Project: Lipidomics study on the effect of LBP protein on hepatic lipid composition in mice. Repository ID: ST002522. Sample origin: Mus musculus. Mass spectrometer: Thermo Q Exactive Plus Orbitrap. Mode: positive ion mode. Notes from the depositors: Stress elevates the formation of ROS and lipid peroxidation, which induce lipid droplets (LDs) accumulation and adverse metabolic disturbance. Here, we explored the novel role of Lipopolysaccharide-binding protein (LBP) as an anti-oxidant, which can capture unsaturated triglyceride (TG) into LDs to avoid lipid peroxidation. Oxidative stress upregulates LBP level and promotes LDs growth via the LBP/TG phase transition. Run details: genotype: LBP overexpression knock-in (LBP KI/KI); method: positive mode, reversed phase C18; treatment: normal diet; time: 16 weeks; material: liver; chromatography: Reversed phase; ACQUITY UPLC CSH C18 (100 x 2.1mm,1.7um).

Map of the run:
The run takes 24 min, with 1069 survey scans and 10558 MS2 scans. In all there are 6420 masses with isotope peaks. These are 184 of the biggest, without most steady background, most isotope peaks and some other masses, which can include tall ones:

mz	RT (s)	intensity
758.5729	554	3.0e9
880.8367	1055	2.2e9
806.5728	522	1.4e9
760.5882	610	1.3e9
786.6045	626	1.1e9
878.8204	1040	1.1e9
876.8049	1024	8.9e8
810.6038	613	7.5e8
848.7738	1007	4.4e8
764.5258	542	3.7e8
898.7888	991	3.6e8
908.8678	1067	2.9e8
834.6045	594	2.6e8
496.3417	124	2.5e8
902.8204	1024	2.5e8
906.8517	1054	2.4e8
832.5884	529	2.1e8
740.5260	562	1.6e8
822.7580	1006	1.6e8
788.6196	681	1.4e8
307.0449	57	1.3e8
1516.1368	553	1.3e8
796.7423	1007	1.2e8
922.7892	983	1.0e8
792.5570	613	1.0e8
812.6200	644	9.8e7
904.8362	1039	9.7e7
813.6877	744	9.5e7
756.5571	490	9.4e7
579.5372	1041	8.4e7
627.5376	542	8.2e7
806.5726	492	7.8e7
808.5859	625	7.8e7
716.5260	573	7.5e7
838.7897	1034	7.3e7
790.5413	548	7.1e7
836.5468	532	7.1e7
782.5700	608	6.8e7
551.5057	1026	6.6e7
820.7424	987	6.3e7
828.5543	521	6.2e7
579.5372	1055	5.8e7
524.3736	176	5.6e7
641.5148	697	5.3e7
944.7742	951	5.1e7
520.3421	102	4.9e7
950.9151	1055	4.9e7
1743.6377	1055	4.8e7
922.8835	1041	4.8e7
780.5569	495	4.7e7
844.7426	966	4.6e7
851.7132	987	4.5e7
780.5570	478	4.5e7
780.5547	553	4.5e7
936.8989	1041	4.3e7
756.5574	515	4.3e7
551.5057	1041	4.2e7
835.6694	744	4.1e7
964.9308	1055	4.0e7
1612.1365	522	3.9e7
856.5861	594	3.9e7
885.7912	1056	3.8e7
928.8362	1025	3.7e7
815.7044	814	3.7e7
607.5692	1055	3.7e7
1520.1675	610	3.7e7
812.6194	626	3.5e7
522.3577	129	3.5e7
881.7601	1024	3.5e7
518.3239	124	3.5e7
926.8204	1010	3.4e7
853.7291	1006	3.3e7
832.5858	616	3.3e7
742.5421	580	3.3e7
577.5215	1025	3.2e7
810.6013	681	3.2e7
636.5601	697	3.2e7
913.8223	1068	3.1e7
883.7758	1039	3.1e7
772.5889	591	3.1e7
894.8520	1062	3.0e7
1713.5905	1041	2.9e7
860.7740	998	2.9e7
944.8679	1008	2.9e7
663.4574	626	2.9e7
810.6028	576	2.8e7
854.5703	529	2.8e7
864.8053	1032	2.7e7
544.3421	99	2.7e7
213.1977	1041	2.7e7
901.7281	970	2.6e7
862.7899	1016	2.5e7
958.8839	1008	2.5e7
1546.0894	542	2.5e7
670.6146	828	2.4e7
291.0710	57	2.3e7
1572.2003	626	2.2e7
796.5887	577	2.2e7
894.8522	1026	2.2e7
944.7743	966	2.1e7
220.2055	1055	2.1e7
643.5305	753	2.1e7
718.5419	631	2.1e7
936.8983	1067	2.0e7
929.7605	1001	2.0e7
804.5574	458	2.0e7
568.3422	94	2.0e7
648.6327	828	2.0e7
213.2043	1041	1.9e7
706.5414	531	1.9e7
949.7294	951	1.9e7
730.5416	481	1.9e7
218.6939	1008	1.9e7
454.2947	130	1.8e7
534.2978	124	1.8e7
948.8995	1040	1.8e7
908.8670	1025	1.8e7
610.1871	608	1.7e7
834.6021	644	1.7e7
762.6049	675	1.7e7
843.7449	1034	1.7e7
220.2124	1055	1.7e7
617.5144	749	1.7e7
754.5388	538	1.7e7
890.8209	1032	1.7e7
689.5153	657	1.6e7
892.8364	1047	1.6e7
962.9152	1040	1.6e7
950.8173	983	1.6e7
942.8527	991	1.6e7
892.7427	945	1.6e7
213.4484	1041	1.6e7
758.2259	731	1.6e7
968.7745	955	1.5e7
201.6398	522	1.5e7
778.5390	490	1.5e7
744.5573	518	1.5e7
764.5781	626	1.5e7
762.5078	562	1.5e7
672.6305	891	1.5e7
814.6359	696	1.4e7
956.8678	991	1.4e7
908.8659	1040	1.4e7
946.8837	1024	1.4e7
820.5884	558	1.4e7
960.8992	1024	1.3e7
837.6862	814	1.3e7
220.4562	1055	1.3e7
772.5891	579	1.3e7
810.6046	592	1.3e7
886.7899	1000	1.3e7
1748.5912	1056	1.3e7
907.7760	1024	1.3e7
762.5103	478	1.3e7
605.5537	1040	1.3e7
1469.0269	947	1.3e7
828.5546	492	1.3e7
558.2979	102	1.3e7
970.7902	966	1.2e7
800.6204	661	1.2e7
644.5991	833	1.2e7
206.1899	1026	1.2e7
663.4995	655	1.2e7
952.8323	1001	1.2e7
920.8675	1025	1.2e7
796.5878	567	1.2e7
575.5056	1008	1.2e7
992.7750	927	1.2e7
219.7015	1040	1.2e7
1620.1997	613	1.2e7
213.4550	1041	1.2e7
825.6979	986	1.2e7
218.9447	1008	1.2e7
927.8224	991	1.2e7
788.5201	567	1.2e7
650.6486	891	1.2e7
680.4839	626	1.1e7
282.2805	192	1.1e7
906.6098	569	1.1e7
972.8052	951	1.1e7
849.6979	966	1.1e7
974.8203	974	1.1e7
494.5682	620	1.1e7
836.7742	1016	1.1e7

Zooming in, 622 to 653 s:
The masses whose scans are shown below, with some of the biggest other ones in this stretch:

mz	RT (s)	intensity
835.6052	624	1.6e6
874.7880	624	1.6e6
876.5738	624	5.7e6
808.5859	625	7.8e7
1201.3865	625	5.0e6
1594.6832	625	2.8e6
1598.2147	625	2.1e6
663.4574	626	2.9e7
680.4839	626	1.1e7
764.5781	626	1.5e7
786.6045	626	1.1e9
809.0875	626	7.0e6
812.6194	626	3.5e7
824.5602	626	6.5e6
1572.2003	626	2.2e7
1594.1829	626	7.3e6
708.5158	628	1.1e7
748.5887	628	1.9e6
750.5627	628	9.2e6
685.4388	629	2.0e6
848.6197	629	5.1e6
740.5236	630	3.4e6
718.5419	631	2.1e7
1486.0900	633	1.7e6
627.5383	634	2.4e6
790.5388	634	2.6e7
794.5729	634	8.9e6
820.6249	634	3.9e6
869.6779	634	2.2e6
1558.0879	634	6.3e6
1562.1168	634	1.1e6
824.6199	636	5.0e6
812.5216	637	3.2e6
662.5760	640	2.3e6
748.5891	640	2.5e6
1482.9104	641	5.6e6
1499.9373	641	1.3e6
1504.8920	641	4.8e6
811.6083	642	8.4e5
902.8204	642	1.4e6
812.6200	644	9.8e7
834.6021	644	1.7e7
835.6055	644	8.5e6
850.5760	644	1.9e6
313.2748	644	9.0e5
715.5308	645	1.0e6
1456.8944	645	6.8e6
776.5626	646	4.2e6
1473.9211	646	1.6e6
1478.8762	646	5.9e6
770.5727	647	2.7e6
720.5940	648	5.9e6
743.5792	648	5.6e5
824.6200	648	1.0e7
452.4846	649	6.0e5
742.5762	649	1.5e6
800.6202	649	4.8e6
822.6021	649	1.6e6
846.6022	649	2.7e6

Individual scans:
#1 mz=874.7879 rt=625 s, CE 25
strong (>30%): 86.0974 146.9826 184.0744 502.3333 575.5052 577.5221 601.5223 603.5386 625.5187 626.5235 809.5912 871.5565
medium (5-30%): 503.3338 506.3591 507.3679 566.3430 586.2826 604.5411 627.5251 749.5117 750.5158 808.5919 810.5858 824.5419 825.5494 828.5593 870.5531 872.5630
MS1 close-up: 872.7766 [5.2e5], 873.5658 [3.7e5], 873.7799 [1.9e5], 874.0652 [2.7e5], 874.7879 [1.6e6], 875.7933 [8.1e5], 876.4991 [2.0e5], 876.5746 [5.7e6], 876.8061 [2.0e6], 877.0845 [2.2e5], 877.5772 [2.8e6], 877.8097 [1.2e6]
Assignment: Level 4: C55H104NO6+.
Assigned peaks: 86.0974 C5H12N+; 577.5221 C37H69O4+; 601.5223 C39H69O4+; 603.5386 C39H71O4+

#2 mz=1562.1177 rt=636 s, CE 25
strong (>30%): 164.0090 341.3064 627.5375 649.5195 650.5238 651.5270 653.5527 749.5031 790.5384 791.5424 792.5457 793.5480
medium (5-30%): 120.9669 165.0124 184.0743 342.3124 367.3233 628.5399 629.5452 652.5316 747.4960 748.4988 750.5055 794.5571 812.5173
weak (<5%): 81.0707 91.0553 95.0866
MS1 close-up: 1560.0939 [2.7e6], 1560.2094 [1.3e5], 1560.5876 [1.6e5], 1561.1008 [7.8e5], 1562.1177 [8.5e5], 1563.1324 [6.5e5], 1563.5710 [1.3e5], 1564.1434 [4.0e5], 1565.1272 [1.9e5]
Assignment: Ion formula probably C86H160N2NaO16P2+. This ion alone may not settle the call. Some main peaks are unassigned, so the spectrum may be mixed.

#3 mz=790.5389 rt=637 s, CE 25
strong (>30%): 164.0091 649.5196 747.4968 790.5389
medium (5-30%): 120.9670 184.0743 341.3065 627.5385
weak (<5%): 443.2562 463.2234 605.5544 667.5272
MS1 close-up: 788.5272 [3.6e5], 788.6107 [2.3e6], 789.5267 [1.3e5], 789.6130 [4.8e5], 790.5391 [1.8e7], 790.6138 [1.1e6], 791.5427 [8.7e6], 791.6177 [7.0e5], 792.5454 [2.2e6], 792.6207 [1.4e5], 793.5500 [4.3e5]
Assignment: Ion formula probably C43H78NNaO8P+. This scan alone may not settle the call.

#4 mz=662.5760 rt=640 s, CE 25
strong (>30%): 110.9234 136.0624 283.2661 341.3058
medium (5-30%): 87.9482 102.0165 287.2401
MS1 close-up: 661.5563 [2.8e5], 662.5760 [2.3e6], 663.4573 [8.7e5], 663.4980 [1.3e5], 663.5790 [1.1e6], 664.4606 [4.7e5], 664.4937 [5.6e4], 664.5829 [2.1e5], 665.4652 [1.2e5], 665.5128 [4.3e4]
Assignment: Ion formula probably C41H76NO5+.

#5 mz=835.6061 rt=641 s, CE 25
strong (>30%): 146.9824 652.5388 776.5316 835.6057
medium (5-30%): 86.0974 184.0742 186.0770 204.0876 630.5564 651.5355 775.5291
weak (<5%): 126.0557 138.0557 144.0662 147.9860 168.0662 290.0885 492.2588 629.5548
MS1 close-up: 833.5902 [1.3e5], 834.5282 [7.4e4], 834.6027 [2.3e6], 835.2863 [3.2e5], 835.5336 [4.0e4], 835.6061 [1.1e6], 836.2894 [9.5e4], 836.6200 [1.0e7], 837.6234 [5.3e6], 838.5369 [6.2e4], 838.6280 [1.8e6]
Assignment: Probably PC 40:6, C48H84NO8P, as [M+H]+. What was isolated is the M+1 isotope of that ion. Confidence 0.85.

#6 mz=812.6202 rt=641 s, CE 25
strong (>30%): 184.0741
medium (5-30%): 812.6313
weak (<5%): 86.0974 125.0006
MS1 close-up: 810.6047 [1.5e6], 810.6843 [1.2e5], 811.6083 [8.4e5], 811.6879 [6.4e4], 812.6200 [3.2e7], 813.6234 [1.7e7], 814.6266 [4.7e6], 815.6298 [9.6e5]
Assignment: [M+H]+ of PC 38:3, C46H86NO8P. Confidence 0.97.
Assigned peaks: 184.0741 C5H15NO4P+; 812.6313 C46H87NO8P+ precursor

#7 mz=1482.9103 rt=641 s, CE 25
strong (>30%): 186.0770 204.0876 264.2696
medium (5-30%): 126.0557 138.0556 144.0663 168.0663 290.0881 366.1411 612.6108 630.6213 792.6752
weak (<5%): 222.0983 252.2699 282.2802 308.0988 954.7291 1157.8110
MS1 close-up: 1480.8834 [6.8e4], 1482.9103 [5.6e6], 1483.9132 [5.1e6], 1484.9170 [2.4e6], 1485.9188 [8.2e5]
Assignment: C73H132N3O27+; most likely C73H131N3O27 as [M+H]+. No structure assigned. Confidence 0.75.
Ranked candidates for C73H131N3O27 [M+H]+: CCCCCCCCC=CCCCCCCCCCCCCCC(=O)NC(COC1OC(CO)C(OC2OC(CO)C(OC3OC(CO)C(O)C(O)C3NC(C)=O)C(OC3(C(=O)O)CC(O)C(NC(=O)CO)C(C(O)C(O)CO)O3)C2O)C(O)C1O)C(O)C=CCCCCCCCCCCCCC: 0.10; none of these: 0.90
Assigned peaks: 126.0557 C6H8NO2+; 138.0556 C7H8NO2+; 144.0663 C6H10NO3+; 168.0663 C8H10NO3+; 186.0770 C8H12NO4+; 204.0876 C8H14NO5+

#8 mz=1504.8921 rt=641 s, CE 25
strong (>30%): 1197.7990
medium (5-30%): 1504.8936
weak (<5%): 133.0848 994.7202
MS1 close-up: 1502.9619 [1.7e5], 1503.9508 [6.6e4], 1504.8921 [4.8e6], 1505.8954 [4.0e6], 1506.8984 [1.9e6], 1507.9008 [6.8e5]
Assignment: Appears at about the same time as scan 7, and together they fit one molecule, C73H131N3O27, as [M+H]+ there and [M+Na]+ here. That would make the ion C73H131N3NaO27+.

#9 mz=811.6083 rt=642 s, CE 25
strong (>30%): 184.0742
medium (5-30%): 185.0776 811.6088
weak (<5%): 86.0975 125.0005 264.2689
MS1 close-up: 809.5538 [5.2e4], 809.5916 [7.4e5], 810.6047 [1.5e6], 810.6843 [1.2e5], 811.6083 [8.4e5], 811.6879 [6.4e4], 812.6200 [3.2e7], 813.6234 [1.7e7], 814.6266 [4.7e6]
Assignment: [M+H]+ of PC 38:4, C46H84NO8P. What was isolated is the M+1 isotope of that ion. Confidence 0.92.

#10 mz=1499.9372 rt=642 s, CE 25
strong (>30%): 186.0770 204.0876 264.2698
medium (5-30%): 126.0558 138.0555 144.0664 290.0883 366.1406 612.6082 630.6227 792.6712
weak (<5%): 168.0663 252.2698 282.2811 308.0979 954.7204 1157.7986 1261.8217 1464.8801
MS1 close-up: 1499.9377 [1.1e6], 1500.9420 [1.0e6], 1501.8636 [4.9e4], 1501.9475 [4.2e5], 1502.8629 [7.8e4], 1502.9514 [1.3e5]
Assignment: Comes out with scan 7, and together they fit one molecule, C73H131N3O27, as [M+H]+ there and [M+NH4]+ here. That would make the ion C73H135N4O27+.
Assigned peaks: 126.0558 C6H8NO2+; 138.0555 C7H8NO2+; 144.0664 C6H10NO3+; 168.0663 C8H10NO3+; 186.0770 C8H12NO4+; 204.0876 C8H14NO5+; 290.0883 C9H14N4O7+•

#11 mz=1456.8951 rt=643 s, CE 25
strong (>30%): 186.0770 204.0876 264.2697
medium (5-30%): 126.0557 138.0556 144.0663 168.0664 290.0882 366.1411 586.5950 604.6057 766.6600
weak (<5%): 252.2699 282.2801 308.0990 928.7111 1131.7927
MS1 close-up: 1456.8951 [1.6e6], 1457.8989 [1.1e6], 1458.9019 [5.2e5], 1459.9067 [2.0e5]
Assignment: C71H130N3O27+; most likely C71H129N3O27 as [M+H]+. No structure assigned. Confidence 0.88. Likely class: Sphingolipids.
Ranked candidates for C71H129N3O27 [M+H]+: CCCCCCCCCCCCCC=CC(O)C(COC1OC(CO)C(OC2OC(CO)C(OC3OC(CO)C(O)C(O)C3NC(C)=O)C(OC3(C(=O)O)CC(O)C(NC(=O)CO)C(C(O)C(O)CO)O3)C2O)C(O)C1O)NC(=O)CCCCCCCCCCCCCCCCCCCCC: 0.46; none of these: 0.54
Assigned peaks: 126.0557 C6H8NO2+; 138.0556 C7H8NO2+; 144.0663 C6H10NO3+; 168.0664 C8H10NO3+; 186.0770 C8H12NO4+; 204.0876 C8H14NO5+

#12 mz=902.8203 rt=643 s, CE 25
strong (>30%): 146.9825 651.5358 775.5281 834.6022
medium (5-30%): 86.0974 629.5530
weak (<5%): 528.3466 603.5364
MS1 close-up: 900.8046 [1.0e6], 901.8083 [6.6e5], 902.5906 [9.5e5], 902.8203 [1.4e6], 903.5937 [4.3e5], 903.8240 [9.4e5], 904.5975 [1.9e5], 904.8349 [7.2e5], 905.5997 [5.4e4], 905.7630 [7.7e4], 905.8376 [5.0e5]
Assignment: The ion is C57H108NO6+. This scan alone may not settle the call. Some main peaks are unassigned, so the spectrum may be mixed.

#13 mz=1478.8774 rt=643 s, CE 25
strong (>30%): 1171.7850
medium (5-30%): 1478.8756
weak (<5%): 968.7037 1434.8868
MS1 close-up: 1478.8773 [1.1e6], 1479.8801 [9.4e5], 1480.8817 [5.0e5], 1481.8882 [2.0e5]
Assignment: Comes out with scan 11, and the two masses fit one molecule, C71H129N3O27, as [M+H]+ there and [M+Na]+ here. That would make the ion C71H129N3NaO27+.
Ranked candidates for C71H129N3O27 [M+Na]+: CCCCCCCCCCCCCC=CC(O)C(COC1OC(CO)C(OC2OC(CO)C(OC3OC(CO)C(O)C(O)C3NC(C)=O)C(OC3(C(=O)O)CC(O)C(NC(=O)CO)C(C(O)C(O)CO)O3)C2O)C(O)C1O)NC(=O)CCCCCCCCCCCCCCCCCCCCC: 0.46; none of these: 0.54
Assigned peaks: 968.7037 C47H99N3NaO15+; 1478.8756 C71H129N3NaO27+ precursor

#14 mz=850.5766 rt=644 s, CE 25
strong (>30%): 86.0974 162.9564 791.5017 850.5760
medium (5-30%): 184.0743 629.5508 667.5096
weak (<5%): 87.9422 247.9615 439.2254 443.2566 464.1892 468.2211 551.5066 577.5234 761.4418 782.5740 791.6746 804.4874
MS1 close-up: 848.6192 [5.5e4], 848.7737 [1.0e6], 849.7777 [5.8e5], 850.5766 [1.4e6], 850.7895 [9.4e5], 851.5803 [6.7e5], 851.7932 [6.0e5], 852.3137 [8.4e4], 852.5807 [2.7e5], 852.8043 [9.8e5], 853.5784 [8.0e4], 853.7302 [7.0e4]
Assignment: Elutes with scan 6, and the two masses fit one molecule, C46H86NO8P, as [M+H]+ there and [M+K]+ here. The ion is then C46H86KNO8P+.
Assigned peaks: 86.0974 C5H12N+; 162.9564 C2H5KO4P+; 577.5234 C37H69O4+; 850.5760 C46H86KNO8P+ precursor

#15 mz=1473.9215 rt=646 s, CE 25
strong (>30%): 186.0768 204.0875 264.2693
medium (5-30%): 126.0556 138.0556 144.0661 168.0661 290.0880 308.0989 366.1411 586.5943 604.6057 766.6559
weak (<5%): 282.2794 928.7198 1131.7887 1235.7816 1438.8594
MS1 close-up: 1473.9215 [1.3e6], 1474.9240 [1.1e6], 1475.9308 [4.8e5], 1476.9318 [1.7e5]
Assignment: Elutes with scan 11, and together they fit one molecule, C71H129N3O27, as [M+H]+ there and [M+NH4]+ here. The ion is then C71H133N4O27+.
Assigned peaks: 126.0556 C6H8NO2+; 138.0556 C7H8NO2+; 144.0661 C6H10NO3+; 168.0661 C8H10NO3+; 186.0768 C8H12NO4+; 204.0875 C8H14NO5+; 366.1411 C12H22N4O9+•; 1131.7887 C61H111O18+

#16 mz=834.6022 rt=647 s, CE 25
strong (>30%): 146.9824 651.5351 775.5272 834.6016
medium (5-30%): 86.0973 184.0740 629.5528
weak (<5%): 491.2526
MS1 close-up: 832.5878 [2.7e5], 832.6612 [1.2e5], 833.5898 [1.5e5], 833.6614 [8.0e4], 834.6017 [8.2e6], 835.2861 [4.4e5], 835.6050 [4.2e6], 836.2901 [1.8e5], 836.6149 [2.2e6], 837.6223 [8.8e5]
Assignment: Appears at about the same time as scan 6, and together they fit one molecule, C46H86NO8P, as [M+H]+ there and [M+Na]+ here. That would make the ion C46H86NNaO8P+.

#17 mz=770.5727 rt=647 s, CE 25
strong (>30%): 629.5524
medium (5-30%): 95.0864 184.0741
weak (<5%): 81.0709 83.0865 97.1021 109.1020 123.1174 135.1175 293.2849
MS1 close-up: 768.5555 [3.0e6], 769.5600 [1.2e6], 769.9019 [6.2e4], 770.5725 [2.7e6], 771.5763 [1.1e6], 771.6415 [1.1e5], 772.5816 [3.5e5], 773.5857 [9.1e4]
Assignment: The ion is C43H81NO8P+.

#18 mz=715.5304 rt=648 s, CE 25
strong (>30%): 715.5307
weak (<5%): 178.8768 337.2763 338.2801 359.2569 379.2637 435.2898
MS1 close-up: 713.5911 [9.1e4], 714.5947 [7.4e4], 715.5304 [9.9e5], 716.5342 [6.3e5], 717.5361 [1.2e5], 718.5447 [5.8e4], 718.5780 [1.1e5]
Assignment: Ion formula probably C45H72NaO5+. Confidence 0.61.
Assigned peaks: 337.2763 C21H37O3+; 379.2637 C24H36NaO2+; 435.2898 C27H40NaO3+; 715.5307 C45H72NaO5+ precursor

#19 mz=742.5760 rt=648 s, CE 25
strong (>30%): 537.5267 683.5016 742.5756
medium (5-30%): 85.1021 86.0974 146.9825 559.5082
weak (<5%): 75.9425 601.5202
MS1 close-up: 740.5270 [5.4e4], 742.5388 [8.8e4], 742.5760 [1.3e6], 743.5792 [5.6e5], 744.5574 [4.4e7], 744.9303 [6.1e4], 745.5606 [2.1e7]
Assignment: The ion is C40H82NNaO7P+. This ion alone may not settle the call.

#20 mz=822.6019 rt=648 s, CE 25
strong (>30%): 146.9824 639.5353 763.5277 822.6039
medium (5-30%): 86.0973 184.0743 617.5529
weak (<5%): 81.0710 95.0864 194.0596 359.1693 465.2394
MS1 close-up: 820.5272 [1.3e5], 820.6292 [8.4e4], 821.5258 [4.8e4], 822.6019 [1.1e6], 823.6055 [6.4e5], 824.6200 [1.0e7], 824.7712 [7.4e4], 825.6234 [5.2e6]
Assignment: The ion is C45H86NNaO8P+. This ion alone may not settle the call.

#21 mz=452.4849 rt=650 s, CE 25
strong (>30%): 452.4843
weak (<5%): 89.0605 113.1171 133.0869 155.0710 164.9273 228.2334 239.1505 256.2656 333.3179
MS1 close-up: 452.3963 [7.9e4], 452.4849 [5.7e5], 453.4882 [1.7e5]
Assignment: Ion formula probably C30H62NO+.

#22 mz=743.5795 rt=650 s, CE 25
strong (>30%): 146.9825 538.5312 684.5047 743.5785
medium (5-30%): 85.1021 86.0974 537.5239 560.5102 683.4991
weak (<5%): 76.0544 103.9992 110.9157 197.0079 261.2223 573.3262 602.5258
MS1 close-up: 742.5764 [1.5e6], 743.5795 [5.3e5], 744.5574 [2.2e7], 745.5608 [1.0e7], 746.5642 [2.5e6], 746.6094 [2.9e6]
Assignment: Low-mass fragments fit 86.0974 C5H12N+, 85.1021 C6H13+.

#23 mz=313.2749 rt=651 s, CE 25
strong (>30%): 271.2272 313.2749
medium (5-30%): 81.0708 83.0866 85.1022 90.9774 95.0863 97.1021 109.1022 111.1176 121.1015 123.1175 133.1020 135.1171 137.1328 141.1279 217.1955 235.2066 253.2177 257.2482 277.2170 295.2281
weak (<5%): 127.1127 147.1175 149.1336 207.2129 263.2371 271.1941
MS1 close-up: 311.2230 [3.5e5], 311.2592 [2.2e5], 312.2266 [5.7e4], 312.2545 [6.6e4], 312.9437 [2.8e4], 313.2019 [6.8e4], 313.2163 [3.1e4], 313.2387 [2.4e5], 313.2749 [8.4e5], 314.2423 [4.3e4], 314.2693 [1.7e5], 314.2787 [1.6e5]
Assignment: The ion is C19H37O3+. Confidence 0.99.
Assigned peaks: 81.0708 C6H9+; 83.0866 C6H11+; 85.1022 C6H13+; 95.0863 C7H11+; 97.1021 C7H13+; 109.1022 C8H13+; 111.1176 C8H15+; 121.1015 C9H13+; 123.1175 C9H15+; 127.1127 C8H15O+; 133.1020 C10H13+; 135.1171 C10H15+; 137.1328 C10H17+; 141.1279 C9H17O+; 147.1175 C11H15+; 149.1336 C11H17+; 207.2129 C15H27+; 253.2177 C16H29O2+; 313.2749 C19H37O3+ precursor

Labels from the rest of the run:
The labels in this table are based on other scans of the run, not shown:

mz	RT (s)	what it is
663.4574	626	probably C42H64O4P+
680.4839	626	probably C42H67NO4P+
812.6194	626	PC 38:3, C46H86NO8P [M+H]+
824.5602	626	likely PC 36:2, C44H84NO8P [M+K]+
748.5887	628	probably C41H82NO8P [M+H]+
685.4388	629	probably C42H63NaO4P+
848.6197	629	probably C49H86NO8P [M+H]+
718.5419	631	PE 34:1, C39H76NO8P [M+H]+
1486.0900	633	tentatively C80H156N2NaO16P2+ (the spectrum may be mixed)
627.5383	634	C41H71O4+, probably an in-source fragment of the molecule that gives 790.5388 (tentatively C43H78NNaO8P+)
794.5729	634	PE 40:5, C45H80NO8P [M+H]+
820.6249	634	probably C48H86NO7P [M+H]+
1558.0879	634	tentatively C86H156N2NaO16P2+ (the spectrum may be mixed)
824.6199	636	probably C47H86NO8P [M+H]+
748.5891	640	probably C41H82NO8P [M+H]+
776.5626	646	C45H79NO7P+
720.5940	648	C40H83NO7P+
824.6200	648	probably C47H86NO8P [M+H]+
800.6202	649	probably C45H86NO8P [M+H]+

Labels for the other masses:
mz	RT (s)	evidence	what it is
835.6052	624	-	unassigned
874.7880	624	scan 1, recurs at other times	C55H104NO6+ (perhaps background, or a peak's tail)
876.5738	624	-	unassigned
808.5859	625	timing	probably [M+Na]+ of the molecule that gives 824.5602 (likely PC 36:2)
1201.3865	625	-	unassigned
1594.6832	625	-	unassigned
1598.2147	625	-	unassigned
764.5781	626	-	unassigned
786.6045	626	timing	probably [M+H]+ of the molecule that gives 824.5602 (likely PC 36:2)
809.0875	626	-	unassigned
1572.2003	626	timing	probably [2M+H]+ of the molecule that gives 824.5602 (likely PC 36:2)
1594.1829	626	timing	probably [2M+Na]+ of the molecule that gives 824.5602 (likely PC 36:2)
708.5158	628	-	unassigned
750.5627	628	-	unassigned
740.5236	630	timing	probably [M+Na]+ of the molecule that gives 718.5419 (PE 34:1)
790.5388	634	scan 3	tentatively C43H78NNaO8P+
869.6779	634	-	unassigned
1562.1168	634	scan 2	tentatively C86H160N2NaO16P2+ (the spectrum may be mixed)
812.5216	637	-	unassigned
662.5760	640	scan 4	tentatively C41H76NO5+
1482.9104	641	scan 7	probably C73H131N3O27 [M+H]+
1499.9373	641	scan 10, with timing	probably [M+NH4]+ of the molecule that gives 1482.9104 (C73H131N3O27)
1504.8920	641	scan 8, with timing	probably [M+Na]+ of the molecule that gives 1482.9104 (C73H131N3O27)
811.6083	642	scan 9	perhaps an isotope peak of C46H85NO8P+
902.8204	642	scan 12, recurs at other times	probably C57H108NO6+ (the spectrum may be mixed) (perhaps background, or a peak's tail)
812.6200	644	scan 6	PC 38:3, C46H86NO8P [M+H]+
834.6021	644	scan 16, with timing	probably [M+Na]+ of the molecule that gives 812.6200 (PC 38:3)
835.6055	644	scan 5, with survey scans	probably an isotope peak of 834.6021
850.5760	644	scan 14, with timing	probably [M+K]+ of the molecule that gives 812.6200 (PC 38:3)
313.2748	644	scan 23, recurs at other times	C19H37O3+ (perhaps background, or a peak's tail)
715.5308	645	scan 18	tentatively C45H72NaO5+
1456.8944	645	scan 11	probably C71H129N3O27 [M+H]+
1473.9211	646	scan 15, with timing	probably [M+NH4]+ of the molecule that gives 1456.8944 (C71H129N3O27)
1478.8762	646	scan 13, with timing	probably [M+Na]+ of the molecule that gives 1456.8944 (C71H129N3O27)
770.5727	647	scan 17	probably C43H81NO8P+
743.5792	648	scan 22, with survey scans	probably an isotope peak of 742.5762
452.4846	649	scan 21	tentatively C30H62NO+
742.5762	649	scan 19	probably C40H82NNaO7P+
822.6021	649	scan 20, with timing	probably [M+Na]+ of the molecule that gives 800.6202 (C45H86NO8P)
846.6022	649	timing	probably [M+Na]+ of the molecule that gives 824.6200 (C47H86NO8P)

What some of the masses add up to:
- At 626 s, 5 masses probably come from one molecule, likely PC 36:2 (C44H84NO8P): 824.5602 [M+K]+, 786.6045 [M+H]+, 808.5859 [M+Na]+, 1572.2003 [2M+H]+ and 1594.1829 [2M+Na]+.
- At 631 s, 2 masses probably come from one molecule, PE 34:1 (C39H76NO8P): 718.5419 [M+H]+ and 740.5236 [M+Na]+.
- At 641 s, 3 masses probably come from one molecule, C73H131N3O27: 1482.9104 [M+H]+, 1504.8920 [M+Na]+ and 1499.9373 [M+NH4]+.
- At 644 s, 3 masses probably come from one molecule, PC 38:3 (C46H86NO8P): 812.6200 [M+H]+, 834.6021 [M+Na]+ and 850.5760 [M+K]+.
- At 645 s, 3 masses probably come from one molecule, C71H129N3O27: 1456.8944 [M+H]+, 1478.8762 [M+Na]+ and 1473.9211 [M+NH4]+.
- At 648 s, 2 masses probably come from one molecule, C47H86NO8P: 824.6200 [M+H]+ and 846.6022 [M+Na]+.
- At 649 s, 2 masses probably come from one molecule, C45H86NO8P: 800.6202 [M+H]+ and 822.6021 [M+Na]+.